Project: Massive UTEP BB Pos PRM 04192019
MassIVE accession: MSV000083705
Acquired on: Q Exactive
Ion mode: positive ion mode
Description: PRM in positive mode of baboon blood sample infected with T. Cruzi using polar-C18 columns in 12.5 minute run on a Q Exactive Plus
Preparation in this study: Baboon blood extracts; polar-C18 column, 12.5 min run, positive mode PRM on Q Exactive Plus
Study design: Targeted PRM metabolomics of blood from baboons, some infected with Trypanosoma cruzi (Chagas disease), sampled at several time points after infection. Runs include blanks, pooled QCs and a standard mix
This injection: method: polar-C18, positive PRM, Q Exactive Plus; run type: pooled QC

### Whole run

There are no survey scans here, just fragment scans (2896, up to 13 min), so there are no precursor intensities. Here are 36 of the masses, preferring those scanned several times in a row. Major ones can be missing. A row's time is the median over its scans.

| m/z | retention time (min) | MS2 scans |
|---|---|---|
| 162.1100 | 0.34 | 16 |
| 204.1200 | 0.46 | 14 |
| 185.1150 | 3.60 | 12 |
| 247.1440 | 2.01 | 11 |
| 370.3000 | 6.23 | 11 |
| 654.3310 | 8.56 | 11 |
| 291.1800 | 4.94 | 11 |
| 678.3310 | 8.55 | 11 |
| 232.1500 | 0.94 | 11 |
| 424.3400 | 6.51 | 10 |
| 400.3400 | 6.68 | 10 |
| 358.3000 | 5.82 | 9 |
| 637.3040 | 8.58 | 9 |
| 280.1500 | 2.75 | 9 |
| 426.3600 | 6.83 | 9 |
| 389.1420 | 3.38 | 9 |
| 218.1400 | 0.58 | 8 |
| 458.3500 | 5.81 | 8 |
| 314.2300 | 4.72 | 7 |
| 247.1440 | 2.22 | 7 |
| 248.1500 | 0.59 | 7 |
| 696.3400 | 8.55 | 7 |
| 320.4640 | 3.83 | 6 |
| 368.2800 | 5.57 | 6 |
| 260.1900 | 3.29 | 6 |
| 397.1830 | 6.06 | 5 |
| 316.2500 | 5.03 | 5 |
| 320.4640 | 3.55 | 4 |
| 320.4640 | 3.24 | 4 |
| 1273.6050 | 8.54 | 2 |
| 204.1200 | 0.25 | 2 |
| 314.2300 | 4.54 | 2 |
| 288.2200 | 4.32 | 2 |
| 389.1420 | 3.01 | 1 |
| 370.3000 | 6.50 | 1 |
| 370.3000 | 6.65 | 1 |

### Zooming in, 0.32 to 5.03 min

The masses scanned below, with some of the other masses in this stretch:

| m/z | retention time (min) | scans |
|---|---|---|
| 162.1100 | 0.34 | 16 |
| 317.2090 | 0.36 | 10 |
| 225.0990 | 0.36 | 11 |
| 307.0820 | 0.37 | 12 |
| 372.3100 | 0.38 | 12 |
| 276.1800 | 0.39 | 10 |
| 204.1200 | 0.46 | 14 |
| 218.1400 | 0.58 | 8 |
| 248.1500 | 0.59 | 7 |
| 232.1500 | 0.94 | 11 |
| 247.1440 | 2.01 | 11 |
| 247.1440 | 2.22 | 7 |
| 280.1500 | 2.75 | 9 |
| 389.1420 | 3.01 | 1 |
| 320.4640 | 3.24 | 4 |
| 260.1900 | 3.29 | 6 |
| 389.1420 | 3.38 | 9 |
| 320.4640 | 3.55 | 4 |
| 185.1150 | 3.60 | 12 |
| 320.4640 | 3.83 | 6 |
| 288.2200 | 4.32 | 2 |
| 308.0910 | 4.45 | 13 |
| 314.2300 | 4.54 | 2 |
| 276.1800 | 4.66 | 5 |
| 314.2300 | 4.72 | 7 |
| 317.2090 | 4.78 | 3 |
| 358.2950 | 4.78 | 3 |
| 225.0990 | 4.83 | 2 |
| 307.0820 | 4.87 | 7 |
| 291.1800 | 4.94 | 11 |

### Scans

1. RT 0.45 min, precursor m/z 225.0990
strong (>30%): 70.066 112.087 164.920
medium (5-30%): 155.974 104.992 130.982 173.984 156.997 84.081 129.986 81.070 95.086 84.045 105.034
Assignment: Reads as inorganic or metal-containing ion. A better scan would help confirm this. (p = 0.78)

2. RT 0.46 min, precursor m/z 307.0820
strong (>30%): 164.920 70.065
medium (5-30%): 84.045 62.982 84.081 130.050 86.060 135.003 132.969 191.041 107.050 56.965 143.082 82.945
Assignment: Small ions: 86.060 C4H8NO+, 84.081 C5H10N+, 84.045 C4H6NO+, 70.065 C4H8N+. Commonly read as 84.081 (lysine or pipecolate immonium), 84.045 (glutamate or glutamine fragment), 70.065 (proline immonium), though other structures fit.

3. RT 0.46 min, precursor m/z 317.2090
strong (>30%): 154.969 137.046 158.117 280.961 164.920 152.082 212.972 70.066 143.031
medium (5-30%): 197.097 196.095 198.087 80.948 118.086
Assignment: Small ions: 118.086 C5H12NO2+, 70.066 C4H8N+. Commonly read as 70.066 (proline immonium), though other structures fit.

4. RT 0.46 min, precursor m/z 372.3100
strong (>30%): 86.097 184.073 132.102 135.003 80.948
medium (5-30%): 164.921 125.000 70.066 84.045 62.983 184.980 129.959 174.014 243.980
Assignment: Small ions: 86.097 C5H12N+, 84.045 C4H6NO+, 70.066 C4H8N+.

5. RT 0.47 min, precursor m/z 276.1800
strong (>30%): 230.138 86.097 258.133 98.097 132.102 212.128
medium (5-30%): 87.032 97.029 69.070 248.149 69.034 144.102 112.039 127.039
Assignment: Reads as inorganic or metal-containing ion. A better scan would help confirm this. (p = 0.78)

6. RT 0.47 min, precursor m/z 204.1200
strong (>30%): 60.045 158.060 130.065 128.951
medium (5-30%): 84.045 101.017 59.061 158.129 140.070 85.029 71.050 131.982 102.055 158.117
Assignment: Reads as inorganic or metal-containing ion. A better scan would help confirm this. (p = 0.78)

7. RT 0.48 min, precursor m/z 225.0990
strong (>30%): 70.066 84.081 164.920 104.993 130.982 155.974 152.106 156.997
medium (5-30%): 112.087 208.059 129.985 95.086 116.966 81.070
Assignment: Reads as inorganic or metal-containing ion. A better scan would help confirm this. (p = 0.78)

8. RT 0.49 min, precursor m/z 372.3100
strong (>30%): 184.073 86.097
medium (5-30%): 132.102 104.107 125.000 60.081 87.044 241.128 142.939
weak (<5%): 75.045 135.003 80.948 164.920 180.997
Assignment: Small ions: 104.107 C5H14NO+, 87.044 C4H7O2+, 86.097 C5H12N+, 60.081 C3H10N+. Commonly read as 104.107 (choline), though other structures fit.

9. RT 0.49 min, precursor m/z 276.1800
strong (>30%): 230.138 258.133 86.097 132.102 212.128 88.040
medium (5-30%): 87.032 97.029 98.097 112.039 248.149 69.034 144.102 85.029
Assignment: Reads as inorganic or metal-containing ion. A better scan would help confirm this. (p = 0.78)

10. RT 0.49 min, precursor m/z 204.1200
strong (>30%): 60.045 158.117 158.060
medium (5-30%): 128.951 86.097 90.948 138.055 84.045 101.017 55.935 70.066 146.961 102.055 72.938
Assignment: Reads as inorganic or metal-containing ion. A better scan would help confirm this. (p = 0.78)

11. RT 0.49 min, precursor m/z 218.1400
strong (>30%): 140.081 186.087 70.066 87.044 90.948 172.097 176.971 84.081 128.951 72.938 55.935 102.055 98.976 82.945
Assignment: Ion formula C10H20NO4+; adduct and structure open. A better scan would help confirm this.

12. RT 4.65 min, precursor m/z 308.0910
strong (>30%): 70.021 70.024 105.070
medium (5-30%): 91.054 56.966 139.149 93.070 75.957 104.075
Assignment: Small ions: 105.070 C8H9+, 91.054 C7H7+. Commonly read as 91.054 (benzyl or tropylium), though other structures fit.

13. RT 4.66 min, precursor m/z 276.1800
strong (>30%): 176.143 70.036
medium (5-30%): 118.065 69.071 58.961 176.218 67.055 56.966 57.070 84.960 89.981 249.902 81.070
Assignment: Tentative composition C13H26NO5+. A better scan would help confirm this. (p = 0.83).
Peak assignments: m/z 57.070 C4H9+; m/z 67.055 C5H7+; m/z 69.071 C5H9+; m/z 81.070 C6H9+ (C7H17NO5 lost); m/z 89.981 CNO4+ (C12H26O lost); m/z 118.065 C8H8N+; m/z 176.143 C12H18N+

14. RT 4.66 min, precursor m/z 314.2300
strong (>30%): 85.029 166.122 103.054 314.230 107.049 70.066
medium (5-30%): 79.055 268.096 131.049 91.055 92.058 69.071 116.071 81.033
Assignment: Tentative composition C17H32NO4+. A better scan would help confirm this. (p = 0.66).
Peak assignments: m/z 69.071 C5H9+; m/z 70.066 C4H8N+; m/z 79.055 C6H7+; m/z 81.033 C5H5O+; m/z 85.029 C4H5O2+; m/z 91.055 C7H7+; m/z 103.054 C8H7+; m/z 107.049 C7H7O+; m/z 116.071 C5H10NO2+ (C12H22O2 lost); m/z 131.049 C9H7O+; m/z 166.122 C10H16NO+ (C7H16O3 lost); m/z 314.230 C17H32NO4+ (precursor)

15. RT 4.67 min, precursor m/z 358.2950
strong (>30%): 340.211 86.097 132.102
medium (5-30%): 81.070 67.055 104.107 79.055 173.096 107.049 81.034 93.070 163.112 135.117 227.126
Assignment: Tentative composition C20H40NO4+. A better scan would help confirm this. (p = 0.85).
Peak assignments: m/z 67.055 C5H7+; m/z 79.055 C6H7+; m/z 81.034 C5H5O+; m/z 81.070 C6H9+; m/z 86.097 C5H12N+; m/z 93.070 C7H9+; m/z 104.107 C5H14NO+; m/z 107.049 C7H7O+; m/z 132.102 C6H14NO2+; m/z 135.117 C10H15+; m/z 163.112 C11H15O+; m/z 173.096 C12H13O+

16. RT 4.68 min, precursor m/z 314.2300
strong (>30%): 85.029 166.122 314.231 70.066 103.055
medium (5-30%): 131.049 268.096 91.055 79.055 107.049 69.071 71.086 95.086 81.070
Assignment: Tentative composition C17H32NO4+. A better scan would help confirm this. (p = 0.66).
Peak assignments: m/z 69.071 C5H9+; m/z 70.066 C4H8N+; m/z 71.086 C5H11+; m/z 79.055 C6H7+; m/z 81.070 C6H9+; m/z 85.029 C4H5O2+; m/z 91.055 C7H7+; m/z 95.086 C7H11+; m/z 103.055 C8H7+; m/z 107.049 C7H7O+; m/z 131.049 C9H7O+; m/z 166.122 C10H16NO+ (C7H16O3 lost); m/z 314.231 C17H32NO4+ (precursor)

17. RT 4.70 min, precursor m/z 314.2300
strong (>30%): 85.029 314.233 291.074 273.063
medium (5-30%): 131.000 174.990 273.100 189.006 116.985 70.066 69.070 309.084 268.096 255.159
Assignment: Tentative composition C17H32NO4+.

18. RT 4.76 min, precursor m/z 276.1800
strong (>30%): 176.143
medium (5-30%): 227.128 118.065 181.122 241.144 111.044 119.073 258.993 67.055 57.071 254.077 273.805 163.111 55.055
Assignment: Tentative composition C13H26NO5+. A better scan would help confirm this. (p = 0.86).
Peak assignments: m/z 55.055 C4H7+; m/z 57.071 C4H9+; m/z 67.055 C5H7+; m/z 111.044 C6H7O2+; m/z 118.065 C8H8N+; m/z 163.111 C11H15O+; m/z 176.143 C12H18N+; m/z 181.122 C11H17O2+; m/z 227.128 C12H19O4+; m/z 241.144 C13H21O4+ (H2O + NH3 lost)

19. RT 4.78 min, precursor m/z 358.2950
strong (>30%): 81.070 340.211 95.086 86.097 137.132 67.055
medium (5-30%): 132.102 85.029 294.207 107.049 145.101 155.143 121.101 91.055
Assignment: Ion formula C20H40NO4+; adduct and structure open. A better scan would help confirm this. (p = 0.92).
Peak assignments: m/z 67.055 C5H7+; m/z 81.070 C6H9+; m/z 85.029 C4H5O2+; m/z 91.055 C7H7+; m/z 95.086 C7H11+; m/z 107.049 C7H7O+; m/z 121.101 C9H13+; m/z 137.132 C10H17+; m/z 145.101 C11H13+; m/z 155.143 C10H19O+

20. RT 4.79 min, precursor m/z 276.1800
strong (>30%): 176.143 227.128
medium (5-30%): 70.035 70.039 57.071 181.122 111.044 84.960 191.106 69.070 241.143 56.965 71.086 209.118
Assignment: Tentative composition C13H26NO5+. (p = 0.75).
Peak assignments: m/z 57.071 C4H9+; m/z 69.070 C5H9+; m/z 71.086 C5H11+; m/z 111.044 C6H7O2+; m/z 176.143 C12H18N+; m/z 181.122 C11H17O2+; m/z 191.106 C12H15O2+; m/z 209.118 C12H17O3+; m/z 227.128 C12H19O4+; m/z 241.143 C13H21O4+ (H2O + NH3 lost)

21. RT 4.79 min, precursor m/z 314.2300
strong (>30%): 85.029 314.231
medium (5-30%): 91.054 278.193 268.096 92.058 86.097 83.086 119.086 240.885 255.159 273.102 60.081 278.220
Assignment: Tentative composition C17H32NO4+. A better scan would help confirm this. (p = 0.64).
Peak assignments: m/z 60.081 C3H10N+; m/z 83.086 C6H11+; m/z 85.029 C4H5O2+; m/z 86.097 C5H12N+; m/z 91.054 C7H7+; m/z 119.086 C9H11+; m/z 255.159 C14H23O4+ (C3H9N lost); m/z 314.231 C17H32NO4+ (precursor)

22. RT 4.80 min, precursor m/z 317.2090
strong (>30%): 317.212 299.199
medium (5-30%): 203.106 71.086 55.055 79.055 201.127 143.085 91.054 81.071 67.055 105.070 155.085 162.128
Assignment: Precursor loses H2O to 299.199. Small ions: 105.070 C8H9+, 91.054 C7H7+, 81.071 C6H9+, 79.055 C6H7+, 71.086 C5H11+, 67.055 C5H7+, 55.055 C4H7+. Commonly read as 91.054 (benzyl or tropylium), though other structures fit. Candidate ion formulas, none certain: C15H29N2O5+ 0.21.

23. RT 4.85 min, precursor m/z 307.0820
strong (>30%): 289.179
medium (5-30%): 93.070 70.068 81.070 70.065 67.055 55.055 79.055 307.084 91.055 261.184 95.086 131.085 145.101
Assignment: Small ions: 95.086 C7H11+, 93.070 C7H9+, 91.055 C7H7+, 81.070 C6H9+, 79.055 C6H7+, 70.065 C4H8N+, 67.055 C5H7+, 55.055 C4H7+.

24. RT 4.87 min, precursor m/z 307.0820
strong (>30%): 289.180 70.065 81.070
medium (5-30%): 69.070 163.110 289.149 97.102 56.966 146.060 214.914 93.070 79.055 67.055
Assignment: Small ions: 97.102 C7H13+, 93.070 C7H9+, 81.070 C6H9+, 79.055 C6H7+, 70.065 C4H8N+, 69.070 C5H9+, 67.055 C5H7+. Commonly read as 70.065 (proline immonium), though other structures fit.

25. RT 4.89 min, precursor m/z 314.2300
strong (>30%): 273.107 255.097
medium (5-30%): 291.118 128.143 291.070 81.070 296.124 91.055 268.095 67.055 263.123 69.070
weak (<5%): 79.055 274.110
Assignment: Tentative composition C17H32NO4+. A better scan would help confirm this. Much of the strong signal is not assigned to this ion.

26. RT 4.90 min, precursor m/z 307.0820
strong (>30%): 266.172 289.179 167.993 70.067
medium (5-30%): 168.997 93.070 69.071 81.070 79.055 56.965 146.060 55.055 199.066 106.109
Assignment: Small ions: 93.070 C7H9+, 81.070 C6H9+, 79.055 C6H7+, 69.071 C5H9+, 55.055 C4H7+.

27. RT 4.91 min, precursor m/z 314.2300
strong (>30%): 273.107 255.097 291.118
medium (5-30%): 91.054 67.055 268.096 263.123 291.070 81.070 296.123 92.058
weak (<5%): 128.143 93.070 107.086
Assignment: Tentative composition C17H32NO4+. A better scan would help confirm this. Much of the strong signal is not assigned to this ion.

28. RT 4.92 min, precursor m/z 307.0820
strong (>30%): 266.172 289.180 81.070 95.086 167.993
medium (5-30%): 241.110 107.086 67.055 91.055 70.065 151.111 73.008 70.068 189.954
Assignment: Tentative composition C16H11N4O3+. The call may need more than this one scan.

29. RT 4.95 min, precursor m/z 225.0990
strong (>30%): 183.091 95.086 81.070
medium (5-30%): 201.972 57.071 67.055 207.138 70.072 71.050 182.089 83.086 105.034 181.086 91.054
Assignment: Small ions: 95.086 C7H11+, 91.054 C7H7+, 83.086 C6H11+, 81.070 C6H9+, 67.055 C5H7+, 57.071 C4H9+. Candidate ion formulas, none certain: C9H13N4O3+ 0.25.

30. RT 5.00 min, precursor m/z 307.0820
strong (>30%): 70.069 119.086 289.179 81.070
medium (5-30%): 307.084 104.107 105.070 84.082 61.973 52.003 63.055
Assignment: Small ions: 119.086 C9H11+, 104.107 C5H14NO+, 84.082 C5H10N+, 81.070 C6H9+. Commonly read as 104.107 (choline), 84.082 (lysine or pipecolate immonium), though other structures fit.

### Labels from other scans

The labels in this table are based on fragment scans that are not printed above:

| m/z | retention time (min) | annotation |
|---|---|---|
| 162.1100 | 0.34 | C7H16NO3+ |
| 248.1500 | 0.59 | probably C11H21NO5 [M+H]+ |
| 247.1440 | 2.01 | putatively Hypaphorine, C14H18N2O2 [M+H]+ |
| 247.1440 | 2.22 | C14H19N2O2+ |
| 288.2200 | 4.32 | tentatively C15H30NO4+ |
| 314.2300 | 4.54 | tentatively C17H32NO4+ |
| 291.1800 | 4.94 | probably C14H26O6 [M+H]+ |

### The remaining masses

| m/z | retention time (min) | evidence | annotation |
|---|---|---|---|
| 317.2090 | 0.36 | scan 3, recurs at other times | not assigned (perhaps background, or a peak's tail) |
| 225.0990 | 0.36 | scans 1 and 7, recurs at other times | probably an inorganic or metal-containing ion (perhaps background, or a peak's tail) |
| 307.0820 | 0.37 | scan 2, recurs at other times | not assigned (perhaps background, or a peak's tail) |
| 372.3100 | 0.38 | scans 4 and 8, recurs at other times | not assigned (perhaps background, or a peak's tail) |
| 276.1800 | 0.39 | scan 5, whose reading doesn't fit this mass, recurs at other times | not assigned (perhaps background, or a peak's tail) |
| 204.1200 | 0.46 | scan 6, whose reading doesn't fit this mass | not assigned |
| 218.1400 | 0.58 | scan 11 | probably C10H20NO4+ |
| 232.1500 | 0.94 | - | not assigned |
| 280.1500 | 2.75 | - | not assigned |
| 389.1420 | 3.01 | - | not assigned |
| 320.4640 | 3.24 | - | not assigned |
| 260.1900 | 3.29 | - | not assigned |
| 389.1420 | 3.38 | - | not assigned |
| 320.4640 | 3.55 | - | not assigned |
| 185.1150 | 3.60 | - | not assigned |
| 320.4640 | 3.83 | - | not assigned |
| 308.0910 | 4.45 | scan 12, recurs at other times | not assigned (perhaps background, or a peak's tail) |
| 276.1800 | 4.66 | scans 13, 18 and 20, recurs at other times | tentatively C13H26NO5+ (perhaps background, or a peak's tail) |
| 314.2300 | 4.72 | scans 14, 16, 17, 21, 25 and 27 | tentatively C17H32NO4+ |
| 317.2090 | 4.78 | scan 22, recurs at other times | not assigned (perhaps background, or a peak's tail) |
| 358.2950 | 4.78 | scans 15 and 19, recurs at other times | tentatively C20H40NO4+ (perhaps background, or a peak's tail) |
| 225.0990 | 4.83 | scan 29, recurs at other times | not assigned (perhaps background, or a peak's tail) |
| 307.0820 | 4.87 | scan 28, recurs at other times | tentatively C16H11N4O3+ (perhaps background, or a peak's tail) |